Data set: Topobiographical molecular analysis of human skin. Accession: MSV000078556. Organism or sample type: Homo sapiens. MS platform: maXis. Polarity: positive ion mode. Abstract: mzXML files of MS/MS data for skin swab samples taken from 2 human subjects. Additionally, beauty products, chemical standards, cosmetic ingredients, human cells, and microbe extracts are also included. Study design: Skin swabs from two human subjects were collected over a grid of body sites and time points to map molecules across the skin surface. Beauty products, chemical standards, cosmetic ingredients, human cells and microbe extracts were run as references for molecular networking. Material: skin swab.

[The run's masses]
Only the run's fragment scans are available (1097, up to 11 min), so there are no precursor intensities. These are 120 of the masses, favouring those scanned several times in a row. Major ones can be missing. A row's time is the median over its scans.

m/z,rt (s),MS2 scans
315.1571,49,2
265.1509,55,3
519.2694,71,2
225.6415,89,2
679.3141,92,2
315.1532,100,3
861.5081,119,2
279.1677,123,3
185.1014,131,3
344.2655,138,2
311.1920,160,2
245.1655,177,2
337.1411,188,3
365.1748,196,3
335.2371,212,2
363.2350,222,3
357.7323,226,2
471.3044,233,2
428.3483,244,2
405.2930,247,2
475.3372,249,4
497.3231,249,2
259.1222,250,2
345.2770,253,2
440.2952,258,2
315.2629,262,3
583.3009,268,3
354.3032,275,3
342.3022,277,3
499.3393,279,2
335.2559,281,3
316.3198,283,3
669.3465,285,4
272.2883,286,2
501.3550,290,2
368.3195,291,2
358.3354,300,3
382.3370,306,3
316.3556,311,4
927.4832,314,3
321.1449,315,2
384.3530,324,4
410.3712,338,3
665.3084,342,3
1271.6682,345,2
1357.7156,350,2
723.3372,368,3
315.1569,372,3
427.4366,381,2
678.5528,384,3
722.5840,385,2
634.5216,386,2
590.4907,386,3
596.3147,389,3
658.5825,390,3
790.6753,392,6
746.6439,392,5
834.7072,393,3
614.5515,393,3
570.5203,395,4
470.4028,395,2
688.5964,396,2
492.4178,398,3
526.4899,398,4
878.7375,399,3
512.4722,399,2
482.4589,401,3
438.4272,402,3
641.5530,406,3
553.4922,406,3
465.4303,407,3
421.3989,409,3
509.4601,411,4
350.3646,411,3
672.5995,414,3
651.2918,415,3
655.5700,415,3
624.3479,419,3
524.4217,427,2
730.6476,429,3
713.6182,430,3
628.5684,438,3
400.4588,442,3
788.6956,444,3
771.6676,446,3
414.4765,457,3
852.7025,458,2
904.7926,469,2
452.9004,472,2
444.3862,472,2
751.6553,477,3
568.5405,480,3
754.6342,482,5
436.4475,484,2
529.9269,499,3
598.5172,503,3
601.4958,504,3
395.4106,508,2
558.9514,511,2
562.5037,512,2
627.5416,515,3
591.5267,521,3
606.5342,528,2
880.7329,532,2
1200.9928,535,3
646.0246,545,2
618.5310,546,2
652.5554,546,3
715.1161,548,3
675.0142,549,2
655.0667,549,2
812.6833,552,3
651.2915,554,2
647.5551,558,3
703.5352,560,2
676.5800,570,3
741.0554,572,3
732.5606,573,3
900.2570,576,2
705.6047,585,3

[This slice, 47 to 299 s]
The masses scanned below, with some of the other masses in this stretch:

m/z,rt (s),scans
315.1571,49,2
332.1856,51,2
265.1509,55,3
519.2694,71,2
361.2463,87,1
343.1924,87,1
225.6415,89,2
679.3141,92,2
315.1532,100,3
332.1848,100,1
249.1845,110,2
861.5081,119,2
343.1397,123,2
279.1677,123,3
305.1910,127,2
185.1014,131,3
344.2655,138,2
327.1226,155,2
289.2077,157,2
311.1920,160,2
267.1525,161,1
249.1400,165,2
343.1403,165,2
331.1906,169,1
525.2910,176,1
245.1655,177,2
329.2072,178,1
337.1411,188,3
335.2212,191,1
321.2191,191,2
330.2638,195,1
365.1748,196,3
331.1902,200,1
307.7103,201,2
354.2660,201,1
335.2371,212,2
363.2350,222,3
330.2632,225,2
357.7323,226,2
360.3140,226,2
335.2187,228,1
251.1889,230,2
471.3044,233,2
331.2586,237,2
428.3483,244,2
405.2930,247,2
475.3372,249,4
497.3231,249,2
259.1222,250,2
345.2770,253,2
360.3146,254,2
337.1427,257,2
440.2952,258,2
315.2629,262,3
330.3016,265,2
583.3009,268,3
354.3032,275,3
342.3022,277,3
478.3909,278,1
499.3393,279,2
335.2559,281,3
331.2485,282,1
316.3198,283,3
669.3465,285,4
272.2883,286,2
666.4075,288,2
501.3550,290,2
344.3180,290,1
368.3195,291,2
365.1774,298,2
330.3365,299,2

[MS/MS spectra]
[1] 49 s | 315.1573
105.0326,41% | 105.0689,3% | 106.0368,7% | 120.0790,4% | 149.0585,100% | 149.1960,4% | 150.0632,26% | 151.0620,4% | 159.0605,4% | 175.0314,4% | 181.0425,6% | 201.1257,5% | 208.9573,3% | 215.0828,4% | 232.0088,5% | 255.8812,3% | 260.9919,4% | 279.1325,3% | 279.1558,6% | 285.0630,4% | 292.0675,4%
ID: Tentative composition C17H24NaO4+. Estimated probability 0.54.
Structure candidates for C17H24O4 [M+Na]+, most likely first:
0.19 2-octanoyloxyethyl benzoate, CCCCCCCC(=O)OCCOC(=O)c1ccccc1
0.05 2-(2-ethylhexanoyloxy)ethyl benzoate, CCCCC(CC)C(=O)OCCOC(=O)c1ccccc1
0.76 not listed
Peak assignments:
105.0326 C7H5O+
149.0585 C9H9O2+

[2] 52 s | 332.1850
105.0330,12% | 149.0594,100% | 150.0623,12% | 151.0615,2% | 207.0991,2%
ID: Tentative composition C19H26NO4+. This scan alone may not settle the call. Estimated probability 0.72.
Peak assignments:
105.0330 C7H5O+
149.0594 C9H9O2+

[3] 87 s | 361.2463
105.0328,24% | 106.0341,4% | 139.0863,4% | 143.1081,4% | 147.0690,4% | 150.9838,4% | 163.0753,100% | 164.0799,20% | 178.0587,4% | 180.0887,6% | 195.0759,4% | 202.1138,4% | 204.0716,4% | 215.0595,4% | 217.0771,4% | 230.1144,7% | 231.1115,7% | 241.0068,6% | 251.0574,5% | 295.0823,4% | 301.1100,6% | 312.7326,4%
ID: Tentative composition C21H33N2O3+. This scan alone may not settle the call. Estimated probability 0.73.
Peak assignments:
105.0328 C7H5O+
139.0863 C7H11N2O+
163.0753 C10H11O2+
195.0759 C9H11N2O3+
230.1144 C14H16NO2+
231.1115 C13H15N2O2+

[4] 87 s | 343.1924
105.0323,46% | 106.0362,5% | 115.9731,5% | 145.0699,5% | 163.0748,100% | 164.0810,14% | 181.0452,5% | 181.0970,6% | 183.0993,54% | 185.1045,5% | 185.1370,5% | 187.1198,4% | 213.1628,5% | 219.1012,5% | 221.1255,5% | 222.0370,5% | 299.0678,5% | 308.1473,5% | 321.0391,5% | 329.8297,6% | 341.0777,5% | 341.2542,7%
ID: Tentative composition C21H27O4+. Estimated probability 0.88.
Peak assignments:
105.0323 C7H5O+
163.0748 C10H11O2+
183.0993 C10H15O3+
213.1628 C16H21+
219.1012 C13H15O3+

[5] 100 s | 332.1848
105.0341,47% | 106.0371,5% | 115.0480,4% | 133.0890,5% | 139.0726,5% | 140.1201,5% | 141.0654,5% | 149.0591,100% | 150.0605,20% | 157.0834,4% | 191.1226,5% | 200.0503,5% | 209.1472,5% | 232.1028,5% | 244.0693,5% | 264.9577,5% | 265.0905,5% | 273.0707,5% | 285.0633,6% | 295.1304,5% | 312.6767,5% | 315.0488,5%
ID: Tentative composition C19H26NO4+. This scan alone may not settle the call. Estimated probability 0.74.
Peak assignments:
105.0341 C7H5O+
149.0591 C9H9O2+
157.0834 C8H13O3+

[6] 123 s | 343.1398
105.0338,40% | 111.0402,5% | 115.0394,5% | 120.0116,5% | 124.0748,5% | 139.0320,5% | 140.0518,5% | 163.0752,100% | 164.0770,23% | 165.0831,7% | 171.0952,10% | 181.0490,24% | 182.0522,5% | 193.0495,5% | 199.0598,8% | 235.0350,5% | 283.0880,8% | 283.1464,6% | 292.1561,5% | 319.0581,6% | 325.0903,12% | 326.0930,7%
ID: Tentative composition C16H23O8+. Another ion of the same compound would help confirm this. Estimated probability 0.51.
Peak assignments:
105.0338 C7H5O+
115.0394 C5H7O3+
163.0752 C10H11O2+
181.0490 C9H9O4+
193.0495 C10H9O4+
199.0598 C9H11O5+

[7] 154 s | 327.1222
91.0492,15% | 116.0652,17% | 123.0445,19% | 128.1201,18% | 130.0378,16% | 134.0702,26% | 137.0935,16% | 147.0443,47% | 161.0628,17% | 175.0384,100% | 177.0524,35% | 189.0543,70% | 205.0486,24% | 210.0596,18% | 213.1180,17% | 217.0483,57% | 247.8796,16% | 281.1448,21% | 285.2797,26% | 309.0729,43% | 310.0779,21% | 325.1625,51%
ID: Tentative composition C19H19O5+.

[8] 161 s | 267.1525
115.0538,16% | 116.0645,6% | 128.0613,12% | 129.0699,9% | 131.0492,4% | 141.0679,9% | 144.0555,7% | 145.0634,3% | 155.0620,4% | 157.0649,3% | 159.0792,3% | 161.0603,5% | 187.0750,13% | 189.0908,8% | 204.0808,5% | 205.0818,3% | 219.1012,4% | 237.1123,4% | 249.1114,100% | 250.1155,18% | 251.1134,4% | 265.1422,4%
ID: Likely metal adduct ion. Estimated probability 0.63.

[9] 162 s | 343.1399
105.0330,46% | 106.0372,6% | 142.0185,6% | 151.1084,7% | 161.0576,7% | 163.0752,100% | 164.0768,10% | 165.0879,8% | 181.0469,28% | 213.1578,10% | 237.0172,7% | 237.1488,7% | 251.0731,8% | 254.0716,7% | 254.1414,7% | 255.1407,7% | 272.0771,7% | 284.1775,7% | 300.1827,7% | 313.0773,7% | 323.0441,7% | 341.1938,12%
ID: Tentative composition C17H19N4O4+. This scan alone may not settle the call. Estimated probability 0.78.
Peak assignments:
105.0330 C7H5O+
161.0576 C10H9O2+
163.0752 C10H11O2+
251.0731 C10H11N4O4+ (loss of C7H8)

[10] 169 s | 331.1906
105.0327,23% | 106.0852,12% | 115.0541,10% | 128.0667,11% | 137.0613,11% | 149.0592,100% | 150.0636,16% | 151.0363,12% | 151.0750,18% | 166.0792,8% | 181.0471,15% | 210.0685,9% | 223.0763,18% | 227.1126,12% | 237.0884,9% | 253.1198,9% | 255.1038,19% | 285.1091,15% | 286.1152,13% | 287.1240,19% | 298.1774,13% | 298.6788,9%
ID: Tentative composition C20H27O4+. Estimated probability 0.57.
Peak assignments:
105.0327 C7H5O+
115.0541 C9H7+
149.0592 C9H9O2+
151.0363 C8H7O3+
151.0750 C9H11O2+
181.0471 C9H9O4+
253.1198 C17H17O2+
287.1240 C17H19O4+ (loss of C3H8)

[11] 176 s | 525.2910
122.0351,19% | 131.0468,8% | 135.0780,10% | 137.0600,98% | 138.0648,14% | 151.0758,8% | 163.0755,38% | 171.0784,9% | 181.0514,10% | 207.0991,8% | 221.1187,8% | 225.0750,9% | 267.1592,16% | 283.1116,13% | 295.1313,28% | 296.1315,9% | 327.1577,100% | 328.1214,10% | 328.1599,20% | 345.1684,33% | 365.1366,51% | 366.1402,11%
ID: Tentative composition C24H45O12+. Another ion of the same compound would help confirm this. Much of the strong signal is not assigned to this ion.

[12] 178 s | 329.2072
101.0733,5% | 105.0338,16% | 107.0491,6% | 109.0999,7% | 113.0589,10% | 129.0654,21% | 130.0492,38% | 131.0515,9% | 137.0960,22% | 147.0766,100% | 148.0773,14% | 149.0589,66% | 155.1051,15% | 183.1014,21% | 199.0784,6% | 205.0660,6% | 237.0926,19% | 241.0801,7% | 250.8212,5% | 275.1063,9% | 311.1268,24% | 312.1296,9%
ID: Ion C16H29N2O5+, likely [M+H]+ of C16H28N2O5; structure open. This scan alone may not settle the call. Estimated probability 0.71.
Peak assignments:
105.0338 C7H5O+
107.0491 C7H7O+
109.0999 C8H13+
113.0589 C6H9O2+
129.0654 C5H9N2O2+
130.0492 C5H8NO3+
137.0960 C9H13O+
147.0766 C5H11N2O3+
149.0589 C9H9O2+
155.1051 C9H15O2+
183.1014 C10H15O3+

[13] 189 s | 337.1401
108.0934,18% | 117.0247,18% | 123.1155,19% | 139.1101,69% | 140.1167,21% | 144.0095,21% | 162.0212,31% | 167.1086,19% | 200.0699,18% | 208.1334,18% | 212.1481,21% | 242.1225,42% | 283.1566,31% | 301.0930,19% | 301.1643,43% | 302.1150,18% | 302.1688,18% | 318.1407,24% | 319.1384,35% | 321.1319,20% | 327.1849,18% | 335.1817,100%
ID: The ion is C19H22NaO4+. Another ion of the same compound would help confirm this.

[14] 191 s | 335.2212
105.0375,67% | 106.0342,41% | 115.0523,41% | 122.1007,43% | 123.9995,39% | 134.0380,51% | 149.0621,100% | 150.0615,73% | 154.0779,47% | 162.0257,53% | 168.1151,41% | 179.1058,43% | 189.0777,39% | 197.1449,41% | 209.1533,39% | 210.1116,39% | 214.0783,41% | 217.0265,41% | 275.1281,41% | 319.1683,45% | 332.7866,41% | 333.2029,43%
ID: Tentative composition C18H32NaO4+. Another ion of the same compound would help confirm this.

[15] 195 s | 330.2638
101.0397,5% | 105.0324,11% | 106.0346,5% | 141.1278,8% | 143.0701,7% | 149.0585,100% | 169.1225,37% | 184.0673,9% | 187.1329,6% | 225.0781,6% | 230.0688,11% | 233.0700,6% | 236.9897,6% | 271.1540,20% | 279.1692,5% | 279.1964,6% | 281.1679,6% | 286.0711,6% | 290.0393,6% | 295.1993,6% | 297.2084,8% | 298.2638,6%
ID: Tentative composition C18H36NO4+. Estimated probability 0.79.
Peak assignments:
101.0397 C8H5+
105.0324 C7H5O+
141.1278 C9H17O+
143.0701 C7H11O3+
149.0585 C9H9O2+
169.1225 C10H17O2+
187.1329 C10H19O3+

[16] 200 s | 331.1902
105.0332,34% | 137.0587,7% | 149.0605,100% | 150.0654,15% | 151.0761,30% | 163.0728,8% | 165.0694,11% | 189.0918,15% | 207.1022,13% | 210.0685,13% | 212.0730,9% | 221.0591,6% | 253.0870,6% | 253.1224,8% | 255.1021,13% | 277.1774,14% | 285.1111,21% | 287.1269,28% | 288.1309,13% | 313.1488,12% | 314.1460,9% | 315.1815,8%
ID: Tentative composition C20H27O4+. Estimated probability 0.77.
Peak assignments:
105.0332 C7H5O+
137.0587 C8H9O2+
149.0605 C9H9O2+
151.0761 C9H11O2+
163.0728 C10H11O2+
165.0694 C13H9+
189.0918 C12H13O2+
207.1022 C12H15O3+
253.1224 C17H17O2+
277.1774 C17H25O3+ (loss of C3H2O)
287.1269 C17H19O4+ (loss of C3H8)

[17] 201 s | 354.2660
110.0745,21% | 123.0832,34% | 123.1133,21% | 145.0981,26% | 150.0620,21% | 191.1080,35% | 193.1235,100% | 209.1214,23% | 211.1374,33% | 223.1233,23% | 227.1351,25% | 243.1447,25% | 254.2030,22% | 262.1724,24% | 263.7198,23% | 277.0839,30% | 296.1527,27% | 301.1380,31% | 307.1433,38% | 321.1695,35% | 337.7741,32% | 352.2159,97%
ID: Tentative composition C20H36NO4+.

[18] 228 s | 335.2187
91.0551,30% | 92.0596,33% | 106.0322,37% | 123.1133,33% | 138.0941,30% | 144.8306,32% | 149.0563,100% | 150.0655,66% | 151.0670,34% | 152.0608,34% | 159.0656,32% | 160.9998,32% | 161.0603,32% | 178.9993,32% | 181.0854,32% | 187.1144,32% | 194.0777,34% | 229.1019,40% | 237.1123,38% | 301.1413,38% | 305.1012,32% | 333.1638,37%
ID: Tentative composition C20H31O4+. This scan alone may not settle the call.

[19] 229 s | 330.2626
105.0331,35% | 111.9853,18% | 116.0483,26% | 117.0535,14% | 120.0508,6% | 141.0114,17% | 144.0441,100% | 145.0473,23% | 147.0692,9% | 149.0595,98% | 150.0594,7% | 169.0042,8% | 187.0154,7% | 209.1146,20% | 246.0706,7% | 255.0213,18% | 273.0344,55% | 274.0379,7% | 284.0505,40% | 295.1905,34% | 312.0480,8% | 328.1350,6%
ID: Tentative composition C18H36NO4+. This scan alone may not settle the call.

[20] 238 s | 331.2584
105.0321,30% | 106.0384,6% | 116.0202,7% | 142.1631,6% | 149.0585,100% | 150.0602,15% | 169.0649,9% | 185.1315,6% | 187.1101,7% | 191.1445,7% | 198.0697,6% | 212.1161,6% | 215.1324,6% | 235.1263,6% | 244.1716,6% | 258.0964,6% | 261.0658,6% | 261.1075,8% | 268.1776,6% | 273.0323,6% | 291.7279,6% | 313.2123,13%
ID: Tentative composition C20H36NaO2+. Another ion of the same compound would help confirm this.

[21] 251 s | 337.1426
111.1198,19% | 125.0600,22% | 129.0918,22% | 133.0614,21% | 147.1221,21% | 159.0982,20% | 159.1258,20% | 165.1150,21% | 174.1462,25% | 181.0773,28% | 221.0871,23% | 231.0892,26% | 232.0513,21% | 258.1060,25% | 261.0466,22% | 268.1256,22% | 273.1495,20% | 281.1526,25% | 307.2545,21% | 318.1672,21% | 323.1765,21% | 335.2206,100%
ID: Tentative composition C19H22NaO4+. Another ion of the same compound would help confirm this.

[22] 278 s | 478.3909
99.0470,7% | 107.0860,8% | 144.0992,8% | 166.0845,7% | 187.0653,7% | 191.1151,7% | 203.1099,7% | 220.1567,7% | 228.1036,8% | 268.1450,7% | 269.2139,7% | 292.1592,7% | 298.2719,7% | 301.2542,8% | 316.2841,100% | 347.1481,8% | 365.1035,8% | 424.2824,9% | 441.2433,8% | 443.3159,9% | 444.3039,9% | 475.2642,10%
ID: Tentative composition C29H52NO4+. This scan alone may not settle the call. Estimated probability 0.79.
Peak assignments:
107.0860 C8H11+
144.0992 C7H14NO2+
166.0845 C9H12NO2+
298.2719 C18H36NO2+
301.2542 C21H33O+
316.2841 C18H38NO3+

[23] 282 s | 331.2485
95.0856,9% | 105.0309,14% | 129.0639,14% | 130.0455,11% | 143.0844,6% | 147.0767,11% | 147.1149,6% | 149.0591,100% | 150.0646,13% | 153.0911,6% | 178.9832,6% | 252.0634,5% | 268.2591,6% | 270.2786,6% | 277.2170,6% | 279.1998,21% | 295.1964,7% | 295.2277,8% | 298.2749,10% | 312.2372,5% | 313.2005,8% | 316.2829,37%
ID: Tentative composition C18H35O5+. This scan alone may not settle the call. Much of the strong signal is not assigned to this ion.

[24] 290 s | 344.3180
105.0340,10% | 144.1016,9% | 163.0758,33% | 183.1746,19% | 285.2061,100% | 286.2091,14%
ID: Tentative composition C20H42NO3+. This scan alone may not settle the call.

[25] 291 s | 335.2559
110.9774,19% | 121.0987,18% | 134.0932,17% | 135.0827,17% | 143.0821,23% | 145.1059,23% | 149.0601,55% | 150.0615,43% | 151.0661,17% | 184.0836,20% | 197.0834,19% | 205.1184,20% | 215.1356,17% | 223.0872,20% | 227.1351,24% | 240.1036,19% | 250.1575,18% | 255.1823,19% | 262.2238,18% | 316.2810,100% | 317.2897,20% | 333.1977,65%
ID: Tentative composition C19H36NaO3+. Another ion of the same compound would help confirm this. Much of the strong signal is not assigned to this ion.

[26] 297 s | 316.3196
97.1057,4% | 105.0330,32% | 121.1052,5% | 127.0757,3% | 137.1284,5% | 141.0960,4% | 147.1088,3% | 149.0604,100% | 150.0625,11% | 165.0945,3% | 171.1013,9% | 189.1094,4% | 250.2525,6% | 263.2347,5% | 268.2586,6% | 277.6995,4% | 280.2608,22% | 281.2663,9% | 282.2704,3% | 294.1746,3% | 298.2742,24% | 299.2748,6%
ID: Tentative composition C19H42NO2+. This scan alone may not settle the call.

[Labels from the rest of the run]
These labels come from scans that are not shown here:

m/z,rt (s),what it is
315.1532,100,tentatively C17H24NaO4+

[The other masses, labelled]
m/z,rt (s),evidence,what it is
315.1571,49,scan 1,tentatively C17H24NaO4+
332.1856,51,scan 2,tentatively C19H26NO4+
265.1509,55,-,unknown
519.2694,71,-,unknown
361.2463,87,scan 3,tentatively C21H33N2O3+
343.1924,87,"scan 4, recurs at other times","tentatively C21H27O4+ (perhaps background, or a peak's tail)"
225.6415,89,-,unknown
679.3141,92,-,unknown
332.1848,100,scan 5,tentatively C19H26NO4+
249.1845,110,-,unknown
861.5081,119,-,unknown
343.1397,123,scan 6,tentatively C16H23O8+
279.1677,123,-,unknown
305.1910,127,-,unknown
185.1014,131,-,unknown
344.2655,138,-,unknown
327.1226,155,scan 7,tentatively C19H19O5+
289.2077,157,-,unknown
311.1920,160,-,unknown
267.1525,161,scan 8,probably a metal adduct ion
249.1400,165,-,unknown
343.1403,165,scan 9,tentatively C17H19N4O4+
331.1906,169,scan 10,tentatively C20H27O4+
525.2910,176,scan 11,tentatively C24H45O12+ (the spectrum may be mixed)
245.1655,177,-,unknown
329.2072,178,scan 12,probably C16H28N2O5 [M+H]+
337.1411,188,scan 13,probably C19H22NaO4+
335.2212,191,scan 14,tentatively C18H32NaO4+
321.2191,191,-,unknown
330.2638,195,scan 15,tentatively C18H36NO4+
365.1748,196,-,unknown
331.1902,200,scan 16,tentatively C20H27O4+
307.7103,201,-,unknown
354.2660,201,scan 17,tentatively C20H36NO4+
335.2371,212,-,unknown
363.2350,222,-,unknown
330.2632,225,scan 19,tentatively C18H36NO4+
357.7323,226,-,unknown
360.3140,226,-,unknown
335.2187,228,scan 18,tentatively C20H31O4+
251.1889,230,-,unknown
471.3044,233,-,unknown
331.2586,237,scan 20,tentatively C20H36NaO2+
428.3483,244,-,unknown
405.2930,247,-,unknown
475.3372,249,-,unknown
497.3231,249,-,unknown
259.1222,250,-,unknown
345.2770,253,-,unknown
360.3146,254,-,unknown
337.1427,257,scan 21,tentatively C19H22NaO4+
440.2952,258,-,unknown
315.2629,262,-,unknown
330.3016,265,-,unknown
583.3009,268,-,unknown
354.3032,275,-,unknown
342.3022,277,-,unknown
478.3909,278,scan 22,tentatively C29H52NO4+
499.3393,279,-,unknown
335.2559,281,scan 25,tentatively C19H36NaO3+ (the spectrum may be mixed)
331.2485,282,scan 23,tentatively C18H35O5+ (the spectrum may be mixed)
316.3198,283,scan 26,tentatively C19H42NO2+
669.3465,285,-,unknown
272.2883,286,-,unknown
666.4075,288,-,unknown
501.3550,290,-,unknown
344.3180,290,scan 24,tentatively C20H42NO3+
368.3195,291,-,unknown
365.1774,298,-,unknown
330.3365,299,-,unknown